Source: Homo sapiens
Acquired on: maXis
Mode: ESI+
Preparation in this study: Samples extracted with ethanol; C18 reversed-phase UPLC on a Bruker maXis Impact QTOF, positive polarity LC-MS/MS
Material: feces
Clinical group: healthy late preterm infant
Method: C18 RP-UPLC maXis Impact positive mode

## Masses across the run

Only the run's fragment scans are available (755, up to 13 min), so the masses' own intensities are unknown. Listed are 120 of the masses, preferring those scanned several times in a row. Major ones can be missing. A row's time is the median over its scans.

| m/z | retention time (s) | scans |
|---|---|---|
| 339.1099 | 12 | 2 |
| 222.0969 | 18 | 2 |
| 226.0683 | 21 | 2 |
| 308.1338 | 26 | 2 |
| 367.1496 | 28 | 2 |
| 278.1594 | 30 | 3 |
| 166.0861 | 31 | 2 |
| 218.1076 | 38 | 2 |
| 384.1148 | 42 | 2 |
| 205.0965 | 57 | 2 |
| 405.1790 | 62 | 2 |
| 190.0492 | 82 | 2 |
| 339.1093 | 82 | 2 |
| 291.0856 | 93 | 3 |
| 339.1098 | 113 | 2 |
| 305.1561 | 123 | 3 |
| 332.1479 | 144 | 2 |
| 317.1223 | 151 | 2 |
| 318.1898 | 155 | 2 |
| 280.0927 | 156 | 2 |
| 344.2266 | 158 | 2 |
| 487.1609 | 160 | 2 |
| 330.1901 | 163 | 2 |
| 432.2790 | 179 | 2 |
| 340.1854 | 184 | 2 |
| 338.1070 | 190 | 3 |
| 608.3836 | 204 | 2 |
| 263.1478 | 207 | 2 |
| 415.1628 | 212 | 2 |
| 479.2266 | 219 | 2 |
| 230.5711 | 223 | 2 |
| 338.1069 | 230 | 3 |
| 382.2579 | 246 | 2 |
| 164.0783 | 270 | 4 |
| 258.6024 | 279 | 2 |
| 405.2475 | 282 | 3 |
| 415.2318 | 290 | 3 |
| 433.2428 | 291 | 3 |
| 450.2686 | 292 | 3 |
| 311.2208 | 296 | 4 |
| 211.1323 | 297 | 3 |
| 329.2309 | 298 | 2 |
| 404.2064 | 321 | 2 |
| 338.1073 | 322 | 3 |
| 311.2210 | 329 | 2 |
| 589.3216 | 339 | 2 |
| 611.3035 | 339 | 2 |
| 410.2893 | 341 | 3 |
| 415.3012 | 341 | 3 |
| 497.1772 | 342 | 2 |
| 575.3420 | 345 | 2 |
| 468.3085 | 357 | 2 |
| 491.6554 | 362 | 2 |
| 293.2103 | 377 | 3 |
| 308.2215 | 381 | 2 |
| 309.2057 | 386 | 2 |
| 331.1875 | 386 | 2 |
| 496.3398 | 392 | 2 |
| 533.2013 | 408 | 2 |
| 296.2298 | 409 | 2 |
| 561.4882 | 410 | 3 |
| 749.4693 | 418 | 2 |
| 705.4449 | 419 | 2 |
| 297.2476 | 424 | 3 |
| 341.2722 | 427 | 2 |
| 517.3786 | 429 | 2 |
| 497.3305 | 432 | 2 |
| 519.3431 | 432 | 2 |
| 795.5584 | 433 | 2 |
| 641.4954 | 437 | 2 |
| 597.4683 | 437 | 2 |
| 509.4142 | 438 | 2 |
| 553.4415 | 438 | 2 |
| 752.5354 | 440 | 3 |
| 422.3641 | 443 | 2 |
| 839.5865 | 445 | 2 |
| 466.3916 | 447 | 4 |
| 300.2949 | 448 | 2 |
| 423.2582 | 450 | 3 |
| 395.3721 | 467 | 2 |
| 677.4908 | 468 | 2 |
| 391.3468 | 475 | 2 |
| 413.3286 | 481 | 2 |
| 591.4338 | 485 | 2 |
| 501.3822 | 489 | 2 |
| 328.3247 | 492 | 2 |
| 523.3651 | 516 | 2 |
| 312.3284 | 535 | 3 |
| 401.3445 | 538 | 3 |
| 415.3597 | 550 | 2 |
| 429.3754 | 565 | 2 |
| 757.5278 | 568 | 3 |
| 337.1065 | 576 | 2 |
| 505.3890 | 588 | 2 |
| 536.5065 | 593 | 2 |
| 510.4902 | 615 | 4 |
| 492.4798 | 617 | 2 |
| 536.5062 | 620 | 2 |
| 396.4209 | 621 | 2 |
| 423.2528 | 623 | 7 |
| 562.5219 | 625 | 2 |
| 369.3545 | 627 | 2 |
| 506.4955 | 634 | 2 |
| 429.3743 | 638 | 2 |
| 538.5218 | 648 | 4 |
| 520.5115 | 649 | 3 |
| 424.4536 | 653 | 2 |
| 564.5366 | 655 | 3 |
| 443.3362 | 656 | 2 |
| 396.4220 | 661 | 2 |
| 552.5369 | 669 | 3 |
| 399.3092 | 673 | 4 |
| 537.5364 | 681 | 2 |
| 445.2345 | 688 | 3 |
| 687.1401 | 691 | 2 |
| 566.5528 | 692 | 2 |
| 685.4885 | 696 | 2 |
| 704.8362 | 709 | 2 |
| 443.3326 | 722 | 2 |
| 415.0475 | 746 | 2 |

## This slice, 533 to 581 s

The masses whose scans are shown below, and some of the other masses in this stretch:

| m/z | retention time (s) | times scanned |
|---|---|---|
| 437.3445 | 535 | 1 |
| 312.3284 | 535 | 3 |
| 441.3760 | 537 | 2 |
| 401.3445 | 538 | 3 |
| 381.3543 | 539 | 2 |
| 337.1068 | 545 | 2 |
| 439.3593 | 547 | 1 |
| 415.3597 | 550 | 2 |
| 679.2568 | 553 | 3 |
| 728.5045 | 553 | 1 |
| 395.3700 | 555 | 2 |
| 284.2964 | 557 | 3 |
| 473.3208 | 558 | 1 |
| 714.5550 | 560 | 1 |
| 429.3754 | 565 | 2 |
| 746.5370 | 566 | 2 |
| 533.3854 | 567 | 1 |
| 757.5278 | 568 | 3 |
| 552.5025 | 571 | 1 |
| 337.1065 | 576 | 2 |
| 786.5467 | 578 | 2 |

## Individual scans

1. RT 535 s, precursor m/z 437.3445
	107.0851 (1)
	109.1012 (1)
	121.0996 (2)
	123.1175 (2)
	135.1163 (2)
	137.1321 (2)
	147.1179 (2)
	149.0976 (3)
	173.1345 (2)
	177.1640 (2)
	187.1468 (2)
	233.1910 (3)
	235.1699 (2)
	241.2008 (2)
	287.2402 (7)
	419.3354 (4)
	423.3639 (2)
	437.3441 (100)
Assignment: Precursor loses H2O to 419.3354. Small ions: 147.1179 C11H15+, 137.1321 C10H17+, 135.1163 C10H15+, 123.1175 C9H15+, 109.1012 C8H13+, 107.0851 C8H11+.

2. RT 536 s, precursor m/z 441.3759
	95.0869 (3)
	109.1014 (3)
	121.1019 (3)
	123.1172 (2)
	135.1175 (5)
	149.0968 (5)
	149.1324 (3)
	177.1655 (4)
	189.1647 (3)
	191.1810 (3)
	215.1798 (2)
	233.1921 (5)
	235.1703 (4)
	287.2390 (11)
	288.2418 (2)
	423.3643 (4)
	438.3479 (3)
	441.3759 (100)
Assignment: [M+H]+ of C30H48O2, probably 11-oxo-alpha-amyrin, CC1CCC2(C)CCC3(C)C(=CC(=O)C4C5(C)CCC(O)C(C)(C)C5CCC43C)C2C1C.

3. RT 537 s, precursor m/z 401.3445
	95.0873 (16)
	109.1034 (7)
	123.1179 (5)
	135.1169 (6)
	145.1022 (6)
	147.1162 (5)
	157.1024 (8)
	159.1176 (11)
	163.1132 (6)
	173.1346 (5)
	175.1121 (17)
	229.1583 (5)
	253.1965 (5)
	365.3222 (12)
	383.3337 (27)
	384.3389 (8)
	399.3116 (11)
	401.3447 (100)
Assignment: Precursor loses H2O to 383.3337, 2 H2O to 365.3222. Small ions: 159.1176 C12H15+, 147.1162 C11H15+, 145.1022 C11H13+, 135.1169 C10H15+, 123.1179 C9H15+.

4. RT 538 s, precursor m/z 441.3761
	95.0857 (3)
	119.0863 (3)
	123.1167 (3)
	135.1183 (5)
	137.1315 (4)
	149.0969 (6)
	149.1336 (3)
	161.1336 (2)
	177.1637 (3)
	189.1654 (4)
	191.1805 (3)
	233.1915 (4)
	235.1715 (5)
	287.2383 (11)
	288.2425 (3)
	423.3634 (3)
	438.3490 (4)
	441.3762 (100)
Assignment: Candidate ion formulas, none certain: C27H53O2S+, score 0.10. Small ions: 149.0969 C10H13O+, 123.1167 C9H15+, 119.0863 C9H11+, 95.0857 C7H11+.

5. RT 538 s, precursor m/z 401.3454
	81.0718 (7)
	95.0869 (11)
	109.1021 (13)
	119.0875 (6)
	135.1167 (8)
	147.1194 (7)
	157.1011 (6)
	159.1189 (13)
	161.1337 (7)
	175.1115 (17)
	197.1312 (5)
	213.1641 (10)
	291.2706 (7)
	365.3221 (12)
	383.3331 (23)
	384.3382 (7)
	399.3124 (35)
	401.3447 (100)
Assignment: Small ions: 157.1011 C12H13+, 135.1167 C10H15+, 109.1021 C8H13+.

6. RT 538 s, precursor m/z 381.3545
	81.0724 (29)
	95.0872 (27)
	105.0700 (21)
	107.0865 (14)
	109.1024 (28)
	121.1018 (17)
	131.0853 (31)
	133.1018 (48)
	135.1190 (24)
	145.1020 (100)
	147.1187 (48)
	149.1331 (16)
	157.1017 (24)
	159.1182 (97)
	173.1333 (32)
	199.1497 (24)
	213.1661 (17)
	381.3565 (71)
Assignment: Small ions: 173.1333 C13H17+, 157.1017 C12H13+, 149.1331 C11H17+, 145.1020 C11H13+, 133.1018 C10H13+, 131.0853 C10H11+, 121.1018 C9H13+, 107.0865 C8H11+, 105.0700 C8H9+.

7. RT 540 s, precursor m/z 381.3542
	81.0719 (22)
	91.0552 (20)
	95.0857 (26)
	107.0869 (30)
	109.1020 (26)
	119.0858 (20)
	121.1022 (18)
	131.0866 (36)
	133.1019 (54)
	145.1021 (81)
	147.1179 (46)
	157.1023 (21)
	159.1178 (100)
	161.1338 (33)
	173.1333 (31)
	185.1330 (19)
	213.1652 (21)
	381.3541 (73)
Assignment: C28H45+; most likely C28H48O2 as [M+H-2H2O]+. No structure assigned.
Peak formulas, by exact mass: 381.3541 precursor; 185.1330 C14H17+; 173.1333 C13H17+; 159.1178 C12H15+; 145.1021 C11H13+; 133.1019 C10H13+; 119.0858 C9H11+; 109.1020 C8H13+; 95.0857 C7H11+; 91.0552 C7H7+

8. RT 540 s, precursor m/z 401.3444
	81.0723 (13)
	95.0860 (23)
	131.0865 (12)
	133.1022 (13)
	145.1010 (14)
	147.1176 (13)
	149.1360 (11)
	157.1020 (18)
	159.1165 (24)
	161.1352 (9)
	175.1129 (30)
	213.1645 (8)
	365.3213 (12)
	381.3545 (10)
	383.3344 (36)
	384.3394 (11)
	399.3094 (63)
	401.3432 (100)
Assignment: Precursor loses H2O to 383.3344. Small ions: 159.1165 C12H15+, 157.1020 C12H13+, 147.1176 C11H15+, 145.1010 C11H13+, 133.1022 C10H13+, 131.0865 C10H11+, 95.0860 C7H11+.

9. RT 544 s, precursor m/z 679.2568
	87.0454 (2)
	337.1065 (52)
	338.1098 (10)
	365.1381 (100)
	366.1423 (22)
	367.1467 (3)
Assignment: Candidate ion formulas, none certain: C33H43O15+, score 0.44; C31H44NaO15+, score 0.29.

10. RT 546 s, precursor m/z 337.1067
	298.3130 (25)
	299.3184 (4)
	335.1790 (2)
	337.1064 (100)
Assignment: Ion formula probably C18H18NaO5+. This scan alone may not settle the call.

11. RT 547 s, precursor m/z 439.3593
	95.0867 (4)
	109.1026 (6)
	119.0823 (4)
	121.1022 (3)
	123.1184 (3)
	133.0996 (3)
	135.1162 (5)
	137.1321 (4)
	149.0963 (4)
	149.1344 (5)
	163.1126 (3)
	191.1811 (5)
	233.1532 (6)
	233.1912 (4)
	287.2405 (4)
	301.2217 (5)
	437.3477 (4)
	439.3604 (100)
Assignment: Ion formula C30H47O2+; adduct and structure open. This scan alone may not settle the call.

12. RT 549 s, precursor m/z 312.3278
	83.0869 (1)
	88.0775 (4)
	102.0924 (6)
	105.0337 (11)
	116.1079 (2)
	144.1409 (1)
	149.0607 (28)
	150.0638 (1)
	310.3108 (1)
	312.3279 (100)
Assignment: Ion formula C20H42NO+; adduct and structure open. This scan alone may not settle the call.

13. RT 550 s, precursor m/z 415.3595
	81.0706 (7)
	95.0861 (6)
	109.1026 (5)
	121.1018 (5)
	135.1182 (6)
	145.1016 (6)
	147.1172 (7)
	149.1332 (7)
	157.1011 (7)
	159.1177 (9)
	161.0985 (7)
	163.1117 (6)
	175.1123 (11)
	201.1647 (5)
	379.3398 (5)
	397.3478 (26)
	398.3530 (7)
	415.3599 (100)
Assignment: C28H47O2+; most likely C28H46O2 as [M+H]+. No structure assigned. Class: Steroids and steroid derivatives.
Possible structures for C28H46O2 [M+H]+ (probability): CC(C)C(C)CCC(C)C1CCC2C3C(C=O)=C4CC(O)CCC4(C)C3CCC12C 0.17; 7-Ketocampesterol, CC(C)C(C)CCC(C)C1CCC2C3C(=O)C=C4CC(O)CCC4(C)C3CCC12C 0.12; CCC(CCCC1CCC2C3C(=O)C=C4CC(O)CCC4(C)C3CCC12C)C(C)C 0.03; none of these 0.68
Peak formulas, by exact mass: 415.3599 precursor; 397.3478 C28H45O+ (H2O lost); 201.1647 C15H21+; 175.1123 C12H15O+; 163.1117 C11H15O+; 159.1177 C12H15+; 157.1011 C12H13+; 149.1332 C11H17+; 147.1172 C11H15+; 145.1016 C11H13+; 121.1018 C9H13+; 95.0861 C7H11+; 81.0706 C6H9+

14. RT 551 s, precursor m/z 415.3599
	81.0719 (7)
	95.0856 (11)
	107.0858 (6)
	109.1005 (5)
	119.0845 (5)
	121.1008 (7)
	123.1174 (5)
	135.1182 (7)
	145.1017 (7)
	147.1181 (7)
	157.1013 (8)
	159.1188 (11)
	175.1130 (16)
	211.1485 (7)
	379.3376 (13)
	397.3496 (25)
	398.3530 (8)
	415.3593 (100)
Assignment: Precursor loses H2O to 397.3496, 2 H2O to 379.3376. Small ions: 157.1013 C12H13+, 145.1017 C11H13+, 123.1174 C9H15+, 121.1008 C9H13+, 109.1005 C8H13+, 107.0858 C8H11+, 95.0856 C7H11+.

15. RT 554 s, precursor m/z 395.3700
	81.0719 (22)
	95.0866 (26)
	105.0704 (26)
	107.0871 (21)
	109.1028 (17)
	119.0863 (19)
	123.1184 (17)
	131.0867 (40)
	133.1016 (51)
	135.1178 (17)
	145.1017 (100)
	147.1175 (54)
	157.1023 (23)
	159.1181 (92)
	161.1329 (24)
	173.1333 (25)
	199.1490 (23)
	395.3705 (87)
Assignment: Small ions: 173.1333 C13H17+, 161.1329 C12H17+, 147.1175 C11H15+, 145.1017 C11H13+, 135.1178 C10H15+, 133.1016 C10H13+, 119.0863 C9H11+, 105.0704 C8H9+, 95.0866 C7H11+.

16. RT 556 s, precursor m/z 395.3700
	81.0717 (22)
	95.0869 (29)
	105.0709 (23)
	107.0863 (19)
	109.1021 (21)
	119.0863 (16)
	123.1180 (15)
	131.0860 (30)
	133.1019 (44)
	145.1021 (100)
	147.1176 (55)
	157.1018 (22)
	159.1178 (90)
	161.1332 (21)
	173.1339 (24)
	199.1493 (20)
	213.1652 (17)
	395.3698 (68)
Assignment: C29H47+; most likely C29H50O2 as [M+H-2H2O]+. No structure assigned. Class: Steroids and steroid derivatives.
Peak formulas, by exact mass: 395.3698 precursor; 213.1652 C16H21+; 199.1493 C15H19+; 161.1332 C12H17+; 159.1178 C12H15+; 157.1018 C12H13+; 147.1176 C11H15+; 145.1021 C11H13+; 133.1019 C10H13+; 131.0860 C10H11+; 119.0863 C9H11+; 109.1021 C8H13+; 107.0863 C8H11+; 105.0709 C8H9+

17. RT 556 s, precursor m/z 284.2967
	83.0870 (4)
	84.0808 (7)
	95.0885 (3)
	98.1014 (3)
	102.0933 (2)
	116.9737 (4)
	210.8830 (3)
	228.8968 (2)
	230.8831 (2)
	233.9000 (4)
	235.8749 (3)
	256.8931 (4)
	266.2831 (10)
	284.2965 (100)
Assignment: Reads as inorganic or metal-containing ion. This scan alone may not settle the call.

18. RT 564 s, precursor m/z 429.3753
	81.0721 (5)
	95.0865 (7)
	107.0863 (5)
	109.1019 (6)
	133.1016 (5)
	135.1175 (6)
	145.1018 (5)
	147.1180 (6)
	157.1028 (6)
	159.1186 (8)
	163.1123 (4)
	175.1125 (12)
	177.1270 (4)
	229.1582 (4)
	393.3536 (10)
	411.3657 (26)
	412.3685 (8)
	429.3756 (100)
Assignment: Ion formula C29H49O2+; adduct and structure open. Class: Steroids and steroid derivatives.
Peak formulas, by exact mass: 429.3756 precursor; 393.3536 C29H45+ (2 H2O lost); 229.1582 C16H21O+; 177.1270 C12H17O+; 175.1125 C12H15O+; 163.1123 C11H15O+; 145.1018 C11H13+; 135.1175 C10H15+; 133.1016 C10H13+; 109.1019 C8H13+; 107.0863 C8H11+; 95.0865 C7H11+

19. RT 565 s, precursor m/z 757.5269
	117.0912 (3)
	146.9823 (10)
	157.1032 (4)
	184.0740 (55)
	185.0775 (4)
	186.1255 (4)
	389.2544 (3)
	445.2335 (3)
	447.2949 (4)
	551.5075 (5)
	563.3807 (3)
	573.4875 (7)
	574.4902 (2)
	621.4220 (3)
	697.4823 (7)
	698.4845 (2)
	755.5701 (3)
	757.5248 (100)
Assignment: Ion formula probably C42H75N2NaO6P+. This ion alone may not settle the call.
Peak formulas, by exact mass: 757.5248 precursor; 697.4823 C40H69NNaO5P+•; 186.1255 C11H17NNa+; 146.9823 C2H5NaO4P+; 117.0912 C6H13O2+

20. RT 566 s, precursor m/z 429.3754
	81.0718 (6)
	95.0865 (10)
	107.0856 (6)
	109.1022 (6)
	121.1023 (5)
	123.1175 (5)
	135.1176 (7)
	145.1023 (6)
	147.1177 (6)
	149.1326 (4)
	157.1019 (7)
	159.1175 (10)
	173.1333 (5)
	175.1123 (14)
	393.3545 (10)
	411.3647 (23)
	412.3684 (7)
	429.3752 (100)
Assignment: Tentatively CCC(CCC(C)C1CCC2C3C(=O)C=C4CC(O)CCC4(C)C3CCC12C)C(C)C or a related isomer (C29H48O2, [M+H]+). Class: Steroids and steroid derivatives.
Possible structures for C29H48O2 [M+H]+ (probability): CCC(CCC(C)C1CCC2C3C(=O)C=C4CC(O)CCC4(C)C3CCC12C)C(C)C 0.24; 6alpha-hydroxystigmast-4-en-3-one, CCC(CCC(C)C1CCC2C3CC(O)C4=CC(=O)CCC4(C)C3CCC12C)C(C)C 0.10; CCC(CCC(C)C1CCC2C3C(C=O)=C4CC(O)CCC4(C)C3CCC12C)C(C)C 0.05; none of these 0.61
Peak formulas, by exact mass: 429.3752 precursor; 411.3647 C29H47O+ (H2O lost); 175.1123 C12H15O+; 173.1333 C13H17+; 159.1175 C12H15+; 157.1019 C12H13+; 149.1326 C11H17+; 147.1177 C11H15+; 135.1176 C10H15+; 123.1175 C9H15+; 109.1022 C8H13+; 107.0856 C8H11+; 95.0865 C7H11+

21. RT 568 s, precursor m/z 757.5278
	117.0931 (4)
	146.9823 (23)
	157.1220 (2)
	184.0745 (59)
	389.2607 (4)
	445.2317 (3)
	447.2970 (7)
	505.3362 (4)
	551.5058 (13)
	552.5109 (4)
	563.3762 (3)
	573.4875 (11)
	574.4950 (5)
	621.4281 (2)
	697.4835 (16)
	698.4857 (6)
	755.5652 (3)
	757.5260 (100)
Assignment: Ion formula probably C42H75N2NaO6P+. This ion alone may not settle the call.
Peak formulas, by exact mass: 757.5260 precursor; 697.4835 C40H69NNaO5P+•; 505.3362 C23H51N2NaO6P+; 146.9823 C2H5NaO4P+

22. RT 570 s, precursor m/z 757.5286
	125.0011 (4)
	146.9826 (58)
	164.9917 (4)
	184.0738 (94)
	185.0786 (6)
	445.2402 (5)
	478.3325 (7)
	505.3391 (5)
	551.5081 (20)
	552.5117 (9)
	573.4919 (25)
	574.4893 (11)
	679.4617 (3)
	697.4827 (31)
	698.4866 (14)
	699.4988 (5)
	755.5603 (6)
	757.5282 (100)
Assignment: Ion formula probably C42H75N2NaO6P+. This ion alone may not settle the call.
Peak formulas, by exact mass: 757.5282 precursor; 697.4827 C40H69NNaO5P+•; 146.9826 C2H5NaO4P+

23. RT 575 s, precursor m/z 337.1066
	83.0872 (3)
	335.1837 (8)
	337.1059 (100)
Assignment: Ion formula probably C18H18NaO5+. This scan alone may not settle the call.

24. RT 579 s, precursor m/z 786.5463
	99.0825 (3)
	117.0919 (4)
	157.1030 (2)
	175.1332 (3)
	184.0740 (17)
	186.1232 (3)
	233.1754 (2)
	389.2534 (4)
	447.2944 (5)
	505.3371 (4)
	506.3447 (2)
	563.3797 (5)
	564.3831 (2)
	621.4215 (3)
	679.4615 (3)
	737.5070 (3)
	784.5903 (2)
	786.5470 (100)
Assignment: Small ions: 117.0919 C6H13O2+.

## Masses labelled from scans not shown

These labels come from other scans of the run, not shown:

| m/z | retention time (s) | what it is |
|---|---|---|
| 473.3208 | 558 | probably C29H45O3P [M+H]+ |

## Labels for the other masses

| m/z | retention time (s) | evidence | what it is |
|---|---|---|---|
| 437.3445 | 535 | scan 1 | unassigned |
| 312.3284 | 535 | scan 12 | probably C20H42NO+ |
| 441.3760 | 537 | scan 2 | likely 11-oxo-alpha-amyrin, C30H48O2 [M+H]+ |
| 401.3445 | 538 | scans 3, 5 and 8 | unassigned |
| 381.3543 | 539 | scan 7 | probably C28H48O2 [M+H-2H2O]+ |
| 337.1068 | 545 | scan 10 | tentatively C18H18NaO5+ |
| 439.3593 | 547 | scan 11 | probably C30H47O2+ |
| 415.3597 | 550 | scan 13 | probably C28H46O2 [M+H]+ |
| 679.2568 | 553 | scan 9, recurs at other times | unassigned (perhaps background, or a peak's tail) |
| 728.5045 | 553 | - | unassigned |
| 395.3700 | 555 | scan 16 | probably C29H50O2 [M+H-2H2O]+ |
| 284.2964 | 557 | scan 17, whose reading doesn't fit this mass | unassigned |
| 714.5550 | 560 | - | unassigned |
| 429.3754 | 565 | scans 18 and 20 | tentatively CCC(CCC(C)C1CCC2C3C(=O)C=C4CC(O)CCC4(C)C3CCC12C)C(C)C or an isomer, C29H48O2 [M+H]+ |
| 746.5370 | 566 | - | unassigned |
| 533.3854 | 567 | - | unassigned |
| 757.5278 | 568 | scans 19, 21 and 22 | tentatively C42H75N2NaO6P+ |
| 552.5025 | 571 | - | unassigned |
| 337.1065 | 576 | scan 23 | tentatively C18H18NaO5+ |
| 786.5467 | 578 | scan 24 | unassigned |